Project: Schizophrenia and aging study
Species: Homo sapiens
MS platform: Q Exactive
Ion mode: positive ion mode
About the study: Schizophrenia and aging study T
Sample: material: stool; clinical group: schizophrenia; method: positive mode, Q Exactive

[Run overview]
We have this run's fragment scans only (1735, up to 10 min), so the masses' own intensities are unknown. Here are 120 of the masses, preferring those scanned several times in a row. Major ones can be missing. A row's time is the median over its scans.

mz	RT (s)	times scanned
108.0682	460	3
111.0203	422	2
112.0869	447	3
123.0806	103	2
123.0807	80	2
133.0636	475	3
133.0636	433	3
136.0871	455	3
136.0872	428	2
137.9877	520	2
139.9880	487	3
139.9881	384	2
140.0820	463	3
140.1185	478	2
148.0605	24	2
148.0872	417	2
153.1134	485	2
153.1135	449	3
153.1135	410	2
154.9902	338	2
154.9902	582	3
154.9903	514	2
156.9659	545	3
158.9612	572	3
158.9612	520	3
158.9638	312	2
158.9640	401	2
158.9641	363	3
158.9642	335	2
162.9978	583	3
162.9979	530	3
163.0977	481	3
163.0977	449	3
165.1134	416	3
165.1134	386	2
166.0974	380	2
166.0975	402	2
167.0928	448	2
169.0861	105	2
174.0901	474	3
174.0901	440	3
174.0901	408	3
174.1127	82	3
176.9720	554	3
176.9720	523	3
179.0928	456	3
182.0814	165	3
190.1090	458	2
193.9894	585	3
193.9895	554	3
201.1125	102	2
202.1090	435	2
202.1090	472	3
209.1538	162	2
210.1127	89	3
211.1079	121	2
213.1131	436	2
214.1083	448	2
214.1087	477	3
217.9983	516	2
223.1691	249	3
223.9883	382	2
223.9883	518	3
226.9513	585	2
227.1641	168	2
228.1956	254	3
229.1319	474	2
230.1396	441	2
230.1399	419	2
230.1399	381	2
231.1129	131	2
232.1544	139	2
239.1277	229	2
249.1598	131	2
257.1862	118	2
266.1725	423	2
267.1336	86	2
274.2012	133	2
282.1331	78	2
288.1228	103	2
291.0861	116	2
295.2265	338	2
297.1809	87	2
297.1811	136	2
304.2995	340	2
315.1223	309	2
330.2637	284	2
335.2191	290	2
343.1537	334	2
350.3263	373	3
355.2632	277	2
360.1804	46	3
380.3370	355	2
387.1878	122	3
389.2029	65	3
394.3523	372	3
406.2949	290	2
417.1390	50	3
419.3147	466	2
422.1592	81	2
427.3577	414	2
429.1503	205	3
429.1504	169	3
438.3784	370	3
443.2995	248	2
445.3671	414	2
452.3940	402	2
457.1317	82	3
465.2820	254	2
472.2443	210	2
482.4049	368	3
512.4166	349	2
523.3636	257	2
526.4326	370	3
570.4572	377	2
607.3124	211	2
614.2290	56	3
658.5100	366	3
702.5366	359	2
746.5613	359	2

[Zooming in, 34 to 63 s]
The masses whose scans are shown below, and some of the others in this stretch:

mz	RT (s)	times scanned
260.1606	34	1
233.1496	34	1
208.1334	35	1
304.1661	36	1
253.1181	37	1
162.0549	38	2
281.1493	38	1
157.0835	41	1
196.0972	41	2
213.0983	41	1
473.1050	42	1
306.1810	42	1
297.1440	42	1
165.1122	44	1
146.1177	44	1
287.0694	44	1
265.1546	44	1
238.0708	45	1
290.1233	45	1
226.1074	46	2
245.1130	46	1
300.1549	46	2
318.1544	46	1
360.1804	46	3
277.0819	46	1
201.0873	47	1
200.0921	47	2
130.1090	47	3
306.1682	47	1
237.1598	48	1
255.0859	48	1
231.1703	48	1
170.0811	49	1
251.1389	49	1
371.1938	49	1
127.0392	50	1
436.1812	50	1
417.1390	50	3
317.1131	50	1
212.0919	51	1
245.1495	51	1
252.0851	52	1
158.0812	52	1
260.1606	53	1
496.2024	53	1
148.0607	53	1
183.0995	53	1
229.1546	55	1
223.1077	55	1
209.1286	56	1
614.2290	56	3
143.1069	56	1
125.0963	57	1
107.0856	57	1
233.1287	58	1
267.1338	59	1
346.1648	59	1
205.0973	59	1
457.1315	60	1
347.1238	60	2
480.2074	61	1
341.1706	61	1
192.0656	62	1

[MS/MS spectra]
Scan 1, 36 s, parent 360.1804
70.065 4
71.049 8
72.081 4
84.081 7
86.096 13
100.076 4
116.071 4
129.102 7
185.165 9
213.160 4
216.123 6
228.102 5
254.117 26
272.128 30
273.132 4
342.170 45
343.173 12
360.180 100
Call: Likely formula C20H25NO5 ([M+H]+, ion C20H26NO5+). (p = 0.98).
Peaks: 360.180: precursor; 342.170: C20H24NO4+; 272.128: C16H18NO3+; 254.117: C16H16NO2+; 228.102: C14H14NO2+; 216.123: C10H18NO4+; 116.071: C5H10NO2+; 100.076: C5H10NO+; 86.096: C5H12N+; 84.081: C5H10N+; 72.081: C4H10N+; 71.049: C4H7O+; 70.065: C4H8N+

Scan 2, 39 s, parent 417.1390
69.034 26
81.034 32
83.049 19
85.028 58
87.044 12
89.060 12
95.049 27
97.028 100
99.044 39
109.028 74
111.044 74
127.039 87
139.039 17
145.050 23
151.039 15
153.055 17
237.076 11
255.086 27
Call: Composition C18H25O11+; not identified further. (p = 0.99).
Peaks: 255.086: C12H15O6+; 237.076: C12H13O5+; 153.055: C8H9O3+; 151.039: C8H7O3+; 145.050: C6H9O4+; 139.039: C7H7O3+; 127.039: C6H7O3+; 111.044: C6H7O2+; 109.028: C6H5O2+; 99.044: C5H7O2+; 97.028: C5H5O2+; 95.049: C6H7O+; 89.060: C4H9O2+; 87.044: C4H7O2+; 85.028: C4H5O2+; 83.049: C5H7O+; 81.034: C5H5O+; 69.034: C4H5O+

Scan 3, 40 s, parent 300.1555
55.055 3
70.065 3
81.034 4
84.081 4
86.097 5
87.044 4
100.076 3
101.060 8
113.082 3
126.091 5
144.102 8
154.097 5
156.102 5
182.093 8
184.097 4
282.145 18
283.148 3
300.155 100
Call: Ion formula probably C13H22N3O5+. (p = 0.75).
Peaks: 300.155: precursor; 282.145: C13H20N3O4+; 184.097: C9H14NO3+; 182.093: C8H12N3O2+; 156.102: C8H14NO2+; 154.097: C7H12N3O+; 144.102: C7H14NO2+; 126.091: C7H12NO+; 101.060: C5H9O2+; 100.076: C5H10NO+; 87.044: C4H7O2+; 86.097: C5H12N+; 84.081: C5H10N+; 81.034: C5H5O+; 70.065: C4H8N+; 55.055: C4H7+

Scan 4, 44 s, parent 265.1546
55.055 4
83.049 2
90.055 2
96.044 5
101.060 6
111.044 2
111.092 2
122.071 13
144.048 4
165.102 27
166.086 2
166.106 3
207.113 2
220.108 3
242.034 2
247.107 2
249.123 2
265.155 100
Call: Composition C14H21N2O3+; not identified further. (p = 0.99).
Peaks: 265.155: precursor; 249.123: C13H17N2O3+; 207.113: C11H15N2O2+; 166.086: C9H12NO2+; 165.102: C9H13N2O+; 111.092: C6H11N2+; 111.044: C6H7O2+; 101.060: C5H9O2+; 96.044: C5H6NO+; 90.055: C3H8NO2+; 83.049: C5H7O+; 55.055: C4H7+

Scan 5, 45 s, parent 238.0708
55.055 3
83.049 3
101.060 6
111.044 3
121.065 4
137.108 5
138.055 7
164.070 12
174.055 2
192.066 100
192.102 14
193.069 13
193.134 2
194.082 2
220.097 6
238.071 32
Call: Likely formula C11H11NO5 ([M+H]+, ion C11H12NO5+). (p = 0.94).
Peaks: 238.071: precursor; 192.066: C10H10NO3+; 164.070: C9H10NO2+; 138.055: C7H8NO2+; 101.060: C5H9O2+

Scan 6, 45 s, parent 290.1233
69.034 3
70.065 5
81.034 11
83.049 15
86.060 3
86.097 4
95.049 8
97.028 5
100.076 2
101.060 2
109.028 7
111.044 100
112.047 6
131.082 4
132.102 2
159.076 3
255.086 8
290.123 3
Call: Composition C12H20NO7+; not identified further. (p = 1.00).
Peaks: 290.123: precursor; 255.086: C12H15O6+; 111.044: C6H7O2+; 109.028: C6H5O2+; 97.028: C5H5O2+; 95.049: C6H7O+; 83.049: C5H7O+; 81.034: C5H5O+

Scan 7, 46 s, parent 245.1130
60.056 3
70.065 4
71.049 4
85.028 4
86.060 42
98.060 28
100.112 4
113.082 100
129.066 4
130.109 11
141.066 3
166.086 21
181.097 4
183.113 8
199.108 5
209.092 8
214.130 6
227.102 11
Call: Composition C10H17N2O5+; not identified further.

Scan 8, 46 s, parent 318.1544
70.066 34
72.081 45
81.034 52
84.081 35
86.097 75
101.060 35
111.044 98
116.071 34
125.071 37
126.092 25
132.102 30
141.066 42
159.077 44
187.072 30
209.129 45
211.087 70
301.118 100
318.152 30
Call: Ion formula probably C14H24NO7+. This scan alone may not settle the call. (p = 0.87).
Peaks: 318.152: precursor; 111.044: C6H7O2+; 101.060: C5H9O2+; 81.034: C5H5O+

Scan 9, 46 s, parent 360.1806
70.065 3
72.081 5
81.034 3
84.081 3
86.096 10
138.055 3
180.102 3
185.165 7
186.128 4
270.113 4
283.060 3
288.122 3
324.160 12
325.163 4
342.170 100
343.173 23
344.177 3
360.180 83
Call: Likely formula C20H25NO5 ([M+H]+, ion C20H26NO5+). (p = 0.95).
Peaks: 360.180: precursor; 342.170: C20H24NO4+; 324.160: C20H22NO3+; 86.096: C5H12N+; 72.081: C4H10N+
Structure candidates for C20H25NO5 [M+H]+, most likely first: O=C1CCC2(O)C3CC4C=CC(O)=C5OC1(O)C2(CCN3CC1CC1)C54: 0.08; Oc1ccc2c3c1OC1C(O)CCC4(O)C(C2O)N(CC2CC2)CCC314 (in silico): 0.05; none of these: 0.87

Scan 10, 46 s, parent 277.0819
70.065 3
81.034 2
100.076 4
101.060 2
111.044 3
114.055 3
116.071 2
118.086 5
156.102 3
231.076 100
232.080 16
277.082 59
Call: Mass differences fit CH2O2 to 231.076. Candidate ion formulas, none certain: C13H13N2O5+, score 0.89. The first would be C13H12N2O5 as [M+H]+. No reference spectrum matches.

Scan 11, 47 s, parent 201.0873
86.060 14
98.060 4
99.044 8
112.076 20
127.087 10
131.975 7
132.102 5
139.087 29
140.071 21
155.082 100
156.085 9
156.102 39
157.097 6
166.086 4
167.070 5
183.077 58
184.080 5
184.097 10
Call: Likely formula C8H12N2O4 ([M+H]+, ion C8H13N2O4+). (p = 0.95).
Peaks: 183.077: C8H11N2O3+; 157.097: C7H13N2O2+; 155.082: C7H11N2O2+; 140.071: C7H10NO2+; 139.087: C7H11N2O+; 127.087: C6H11N2O+; 112.076: C6H10NO+; 99.044: C5H7O2+; 98.060: C5H8NO+; 86.060: C4H8NO+

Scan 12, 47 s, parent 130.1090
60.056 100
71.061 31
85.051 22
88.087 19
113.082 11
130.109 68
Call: Composition C4H12N5+; not identified further. (p = 1.00). Likely class: Organonitrogen compounds.
Peaks: 130.109: precursor; 113.082: C4H9N4+; 88.087: C3H10N3+; 71.061: C3H7N2+

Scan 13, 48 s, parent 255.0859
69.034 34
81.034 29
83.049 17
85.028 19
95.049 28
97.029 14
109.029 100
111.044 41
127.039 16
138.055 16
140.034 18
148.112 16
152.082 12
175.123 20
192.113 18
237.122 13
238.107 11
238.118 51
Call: Ion formula probably C12H15O6+. (p = 0.63).
Peaks: 127.039: C6H7O3+; 111.044: C6H7O2+; 109.029: C6H5O2+; 97.029: C5H5O2+; 95.049: C6H7O+; 85.028: C4H5O2+; 83.049: C5H7O+; 81.034: C5H5O+; 69.034: C4H5O+

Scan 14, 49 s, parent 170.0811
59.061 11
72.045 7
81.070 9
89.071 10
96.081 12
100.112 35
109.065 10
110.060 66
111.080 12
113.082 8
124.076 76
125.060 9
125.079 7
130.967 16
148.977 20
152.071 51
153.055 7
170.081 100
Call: Likely formula C8H11NO3 ([M+H]+, ion C8H12NO3+). (p = 0.82).
Peaks: 170.081: precursor; 153.055: C8H9O3+; 152.071: C8H10NO2+; 125.060: C7H9O2+; 124.076: C7H10NO+; 111.080: C7H11O+; 110.060: C6H8NO+; 109.065: C7H9O+; 96.081: C6H10N+; 81.070: C6H9+; 72.045: C3H6NO+

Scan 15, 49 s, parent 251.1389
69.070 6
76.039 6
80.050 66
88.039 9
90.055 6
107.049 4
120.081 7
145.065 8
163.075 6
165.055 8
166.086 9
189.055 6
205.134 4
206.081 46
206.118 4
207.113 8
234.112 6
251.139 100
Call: Composition C13H19N2O3+; not identified further. (p = 0.93).
Peaks: 251.139: precursor; 234.112: C13H16NO3+; 207.113: C11H15N2O2+; 206.118: C12H16NO2+; 206.081: C11H12NO3+; 205.134: C12H17N2O+; 166.086: C9H12NO2+; 165.055: C9H9O3+; 163.075: C10H11O2+; 145.065: C10H9O+; 120.081: C8H10N+; 107.049: C7H7O+; 90.055: C3H8NO2+; 88.039: C3H6NO2+; 80.050: C5H6N+; 76.039: C2H6NO2+; 69.070: C5H9+

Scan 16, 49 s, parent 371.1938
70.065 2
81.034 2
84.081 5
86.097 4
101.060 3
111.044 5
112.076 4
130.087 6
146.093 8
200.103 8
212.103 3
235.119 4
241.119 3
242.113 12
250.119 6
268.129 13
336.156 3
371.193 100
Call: Ion formula probably C16H27N4O6+. This scan alone may not settle the call. (p = 0.53).
Peaks: 371.193: precursor; 336.156: C16H22N3O5+; 268.129: C12H18N3O4+; 250.119: C12H16N3O3+; 242.113: C10H16N3O4+; 241.119: C11H17N2O4+; 235.119: C11H15N4O2+; 212.103: C9H14N3O3+; 200.103: C8H14N3O3+; 146.093: C5H12N3O2+; 130.087: C6H12NO2+; 112.076: C6H10NO+; 111.044: C6H7O2+; 101.060: C5H9O2+; 86.097: C5H12N+; 84.081: C5H10N+; 81.034: C5H5O+; 70.065: C4H8N+

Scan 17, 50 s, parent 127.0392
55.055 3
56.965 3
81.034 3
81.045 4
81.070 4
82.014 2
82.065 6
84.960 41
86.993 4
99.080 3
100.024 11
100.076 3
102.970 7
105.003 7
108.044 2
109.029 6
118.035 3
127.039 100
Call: Ion formula probably C6H7O3+. May be an in-source fragment.

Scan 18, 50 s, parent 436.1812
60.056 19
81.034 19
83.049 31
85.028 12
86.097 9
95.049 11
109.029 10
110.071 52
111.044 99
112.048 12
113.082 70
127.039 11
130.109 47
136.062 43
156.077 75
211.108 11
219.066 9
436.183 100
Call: Low-mass fragments fit 156.077 C6H10N3O2+, 136.062 C5H6N5+, 127.039 C6H7O3+, 113.082 C4H9N4+, 111.044 C6H7O2+, 110.071 C5H8N3+, 109.029 C6H5O2+, 95.049 C6H7O+, 86.097 C5H12N+, 85.028 C4H5O2+, 83.049 C5H7O+, 81.034 C5H5O+. Commonly read as 136.062 (protonated adenine), 110.071 (histidine immonium), though other structures fit. No formula scored well. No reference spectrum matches.

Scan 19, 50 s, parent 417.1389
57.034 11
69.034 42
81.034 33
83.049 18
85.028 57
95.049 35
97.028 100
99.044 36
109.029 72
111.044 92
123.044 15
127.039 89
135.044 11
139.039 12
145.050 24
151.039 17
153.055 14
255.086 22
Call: Composition C18H25O11+; not identified further. (p = 0.99).
Peaks: 255.086: C12H15O6+; 153.055: C8H9O3+; 151.039: C8H7O3+; 145.050: C6H9O4+; 139.039: C7H7O3+; 135.044: C8H7O2+; 127.039: C6H7O3+; 123.044: C7H7O2+; 111.044: C6H7O2+; 109.029: C6H5O2+; 99.044: C5H7O2+; 97.028: C5H5O2+; 95.049: C6H7O+; 85.028: C4H5O2+; 83.049: C5H7O+; 81.034: C5H5O+; 69.034: C4H5O+; 57.034: C3H5O+

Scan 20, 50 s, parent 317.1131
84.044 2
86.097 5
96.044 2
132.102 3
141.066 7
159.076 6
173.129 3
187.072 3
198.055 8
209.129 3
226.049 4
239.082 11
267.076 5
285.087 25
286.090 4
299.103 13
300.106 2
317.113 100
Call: Likely formula C16H16N2O5 ([M+H]+, ion C16H17N2O5+). (p = 0.92).
Peaks: 317.113: precursor; 299.103: C16H15N2O4+; 285.087: C15H13N2O4+; 267.076: C15H11N2O3+; 239.082: C14H11N2O2+; 226.049: C13H8NO3+; 198.055: C12H8NO2+; 187.072: C7H11N2O4+; 159.076: C6H11N2O3+; 141.066: C6H9N2O2+; 96.044: C5H6NO+; 84.044: C4H6NO+
Structure candidates for C16H16N2O5 [M+H]+, most likely first: COC(=O)C1=C(C)NC(C)=C(C(=O)O)C1c1cccc(N=O)c1: 0.24; COC(=O)c1c(C)nc(C)c(C(=O)O)c1-c1cc(O)ccc1N (in silico): 0.03; none of these: 0.73

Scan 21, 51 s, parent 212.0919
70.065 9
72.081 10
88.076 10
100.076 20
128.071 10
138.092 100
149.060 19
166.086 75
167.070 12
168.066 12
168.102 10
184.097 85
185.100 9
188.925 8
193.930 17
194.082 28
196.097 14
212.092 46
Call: Composition C10H14NO4+; not identified further. (p = 1.00). Likely class: Carboxylic acids and derivatives. May be an in-source fragment.
Peaks: 212.092: precursor; 194.082: C10H12NO3+; 184.097: C9H14NO3+; 168.102: C9H14NO2+; 168.066: C8H10NO3+; 167.070: C9H11O3+; 166.086: C9H12NO2+; 149.060: C9H9O2+; 138.092: C8H12NO+; 128.071: C6H10NO2+; 100.076: C5H10NO+; 88.076: C4H10NO+; 72.081: C4H10N+; 70.065: C4H8N+

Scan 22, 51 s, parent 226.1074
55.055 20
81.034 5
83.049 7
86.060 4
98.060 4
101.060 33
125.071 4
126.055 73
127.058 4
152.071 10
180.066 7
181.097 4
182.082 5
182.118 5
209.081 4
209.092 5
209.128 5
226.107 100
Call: Composition C11H16NO4+; not identified further. (p = 1.00).
Peaks: 226.107: precursor; 209.081: C11H13O4+; 182.118: C10H16NO2+; 182.082: C9H12NO3+; 180.066: C9H10NO3+; 152.071: C8H10NO2+; 126.055: C6H8NO2+; 101.060: C5H9O2+; 98.060: C5H8NO+; 86.060: C4H8NO+; 83.049: C5H7O+; 81.034: C5H5O+; 55.055: C4H7+

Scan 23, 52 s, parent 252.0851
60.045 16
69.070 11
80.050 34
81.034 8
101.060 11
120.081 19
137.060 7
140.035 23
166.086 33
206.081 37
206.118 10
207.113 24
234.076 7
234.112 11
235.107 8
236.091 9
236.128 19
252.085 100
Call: Ion formula probably C10H15NNaO5+. Another ion of the same compound would help confirm this. (p = 0.72).
Peaks: 252.085: precursor; 166.086: C9H12NO2+; 140.035: C6H6NO3+; 137.060: C8H9O2+; 120.081: C8H10N+; 101.060: C5H9O2+; 81.034: C5H5O+; 80.050: C5H6N+; 69.070: C5H9+; 60.045: C2H6NO+

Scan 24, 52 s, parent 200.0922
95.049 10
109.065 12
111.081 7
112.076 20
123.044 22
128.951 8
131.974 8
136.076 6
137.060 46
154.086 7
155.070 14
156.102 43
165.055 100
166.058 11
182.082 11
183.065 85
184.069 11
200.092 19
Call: Composition C9H14NO4+; not identified further. (p = 0.95).
Peaks: 200.092: precursor; 183.065: C9H11O4+; 182.082: C9H12NO3+; 165.055: C9H9O3+; 156.102: C8H14NO2+; 155.070: C8H11O3+; 154.086: C8H12NO2+; 137.060: C8H9O2+; 136.076: C8H10NO+; 123.044: C7H7O2+; 112.076: C6H10NO+; 111.081: C7H11O+; 109.065: C7H9O+; 95.049: C6H7O+

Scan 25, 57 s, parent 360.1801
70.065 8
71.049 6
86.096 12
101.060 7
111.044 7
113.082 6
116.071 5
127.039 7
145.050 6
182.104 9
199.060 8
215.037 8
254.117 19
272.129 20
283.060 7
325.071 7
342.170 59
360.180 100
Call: Likely formula C20H25NO5 ([M+H]+, ion C20H26NO5+). (p = 0.94).
Peaks: 360.180: precursor; 342.170: C20H24NO4+; 272.129: C16H18NO3+; 254.117: C16H16NO2+; 199.060: C9H11O5+; 145.050: C6H9O4+; 127.039: C6H7O3+; 116.071: C5H10NO2+; 111.044: C6H7O2+; 101.060: C5H9O2+; 86.096: C5H12N+; 71.049: C4H7O+; 70.065: C4H8N+
Structure candidates for C20H25NO5 [M+H]+, most likely first: Oc1ccc2c3c1OC1C(O)CCC4(O)C(C2)N(CC2(O)CC2)CCC314 (in silico): 0.04; CCCC(=O)OC1CCC2(O)C3Cc4ccc(O)c5c4C2(CCN3)C1O5 (in silico): 0.03; CCCC(=O)OC1CCC23CC(O)N(Cc4cc5c(cc42)OCO5)C3C1 (in silico): 0.03; none of these: 0.90

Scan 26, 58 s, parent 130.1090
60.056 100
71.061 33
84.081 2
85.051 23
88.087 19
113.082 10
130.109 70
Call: Composition C4H12N5+; not identified further. (p = 1.00). Likely class: Organonitrogen compounds.
Peaks: 130.109: precursor; 113.082: C4H9N4+; 88.087: C3H10N3+; 71.061: C3H7N2+

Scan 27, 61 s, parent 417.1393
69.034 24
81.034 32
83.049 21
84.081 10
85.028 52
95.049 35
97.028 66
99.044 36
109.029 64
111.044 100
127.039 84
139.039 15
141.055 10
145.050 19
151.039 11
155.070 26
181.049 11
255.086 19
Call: The ion is best explained as C18H25O11+.
Peaks: 255.086: C12H15O6+; 181.049: C9H9O4+; 155.070: C8H11O3+; 151.039: C8H7O3+; 145.050: C6H9O4+; 141.055: C7H9O3+; 139.039: C7H7O3+; 127.039: C6H7O3+; 111.044: C6H7O2+; 109.029: C6H5O2+; 99.044: C5H7O2+; 97.028: C5H5O2+; 95.049: C6H7O+; 85.028: C4H5O2+; 83.049: C5H7O+; 81.034: C5H5O+; 69.034: C4H5O+

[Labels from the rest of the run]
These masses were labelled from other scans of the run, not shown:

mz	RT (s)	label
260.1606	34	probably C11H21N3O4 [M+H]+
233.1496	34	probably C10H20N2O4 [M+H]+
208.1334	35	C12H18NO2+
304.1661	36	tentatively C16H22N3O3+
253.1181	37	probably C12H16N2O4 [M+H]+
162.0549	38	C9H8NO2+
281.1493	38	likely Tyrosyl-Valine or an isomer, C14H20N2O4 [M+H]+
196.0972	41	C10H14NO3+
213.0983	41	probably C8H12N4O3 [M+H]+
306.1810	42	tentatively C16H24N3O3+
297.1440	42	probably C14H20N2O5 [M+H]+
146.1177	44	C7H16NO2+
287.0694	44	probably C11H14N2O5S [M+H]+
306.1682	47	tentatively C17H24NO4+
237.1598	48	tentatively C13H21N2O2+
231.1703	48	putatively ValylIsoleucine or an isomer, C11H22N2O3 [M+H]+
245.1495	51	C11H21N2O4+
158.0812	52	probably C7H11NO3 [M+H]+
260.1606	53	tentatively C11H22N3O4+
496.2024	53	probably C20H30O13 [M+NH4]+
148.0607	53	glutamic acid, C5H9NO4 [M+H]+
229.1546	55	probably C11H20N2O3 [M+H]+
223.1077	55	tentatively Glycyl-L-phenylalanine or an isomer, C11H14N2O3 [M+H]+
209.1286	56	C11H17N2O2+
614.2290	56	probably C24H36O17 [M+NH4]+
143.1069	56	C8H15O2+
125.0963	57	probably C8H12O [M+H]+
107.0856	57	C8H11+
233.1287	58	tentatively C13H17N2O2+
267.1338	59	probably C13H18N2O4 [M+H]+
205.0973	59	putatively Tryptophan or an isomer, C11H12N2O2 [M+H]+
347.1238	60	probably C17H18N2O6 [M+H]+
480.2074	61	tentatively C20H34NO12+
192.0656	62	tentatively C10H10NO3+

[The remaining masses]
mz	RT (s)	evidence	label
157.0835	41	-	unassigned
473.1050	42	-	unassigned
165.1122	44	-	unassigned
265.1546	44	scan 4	C14H21N2O3+
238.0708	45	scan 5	probably C11H11NO5 [M+H]+
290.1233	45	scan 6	C12H20NO7+
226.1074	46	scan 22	C11H16NO4+
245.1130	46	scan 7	probably C10H17N2O5+
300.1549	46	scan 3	tentatively C13H22N3O5+
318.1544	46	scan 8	tentatively C14H24NO7+
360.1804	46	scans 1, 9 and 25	probably C20H25NO5 [M+H]+
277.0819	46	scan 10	unassigned
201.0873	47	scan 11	probably C8H12N2O4 [M+H]+
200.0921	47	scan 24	C9H14NO4+
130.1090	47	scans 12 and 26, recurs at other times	C4H12N5+ (perhaps background, or a peak's tail)
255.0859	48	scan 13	tentatively C12H15O6+
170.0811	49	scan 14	probably C8H11NO3 [M+H]+
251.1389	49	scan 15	C13H19N2O3+
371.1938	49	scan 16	tentatively C16H27N4O6+
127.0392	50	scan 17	tentatively C6H7O3+
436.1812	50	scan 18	unassigned
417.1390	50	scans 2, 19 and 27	C18H25O11+
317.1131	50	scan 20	probably C16H16N2O5 [M+H]+
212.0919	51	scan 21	C10H14NO4+
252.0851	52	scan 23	tentatively C10H15NNaO5+
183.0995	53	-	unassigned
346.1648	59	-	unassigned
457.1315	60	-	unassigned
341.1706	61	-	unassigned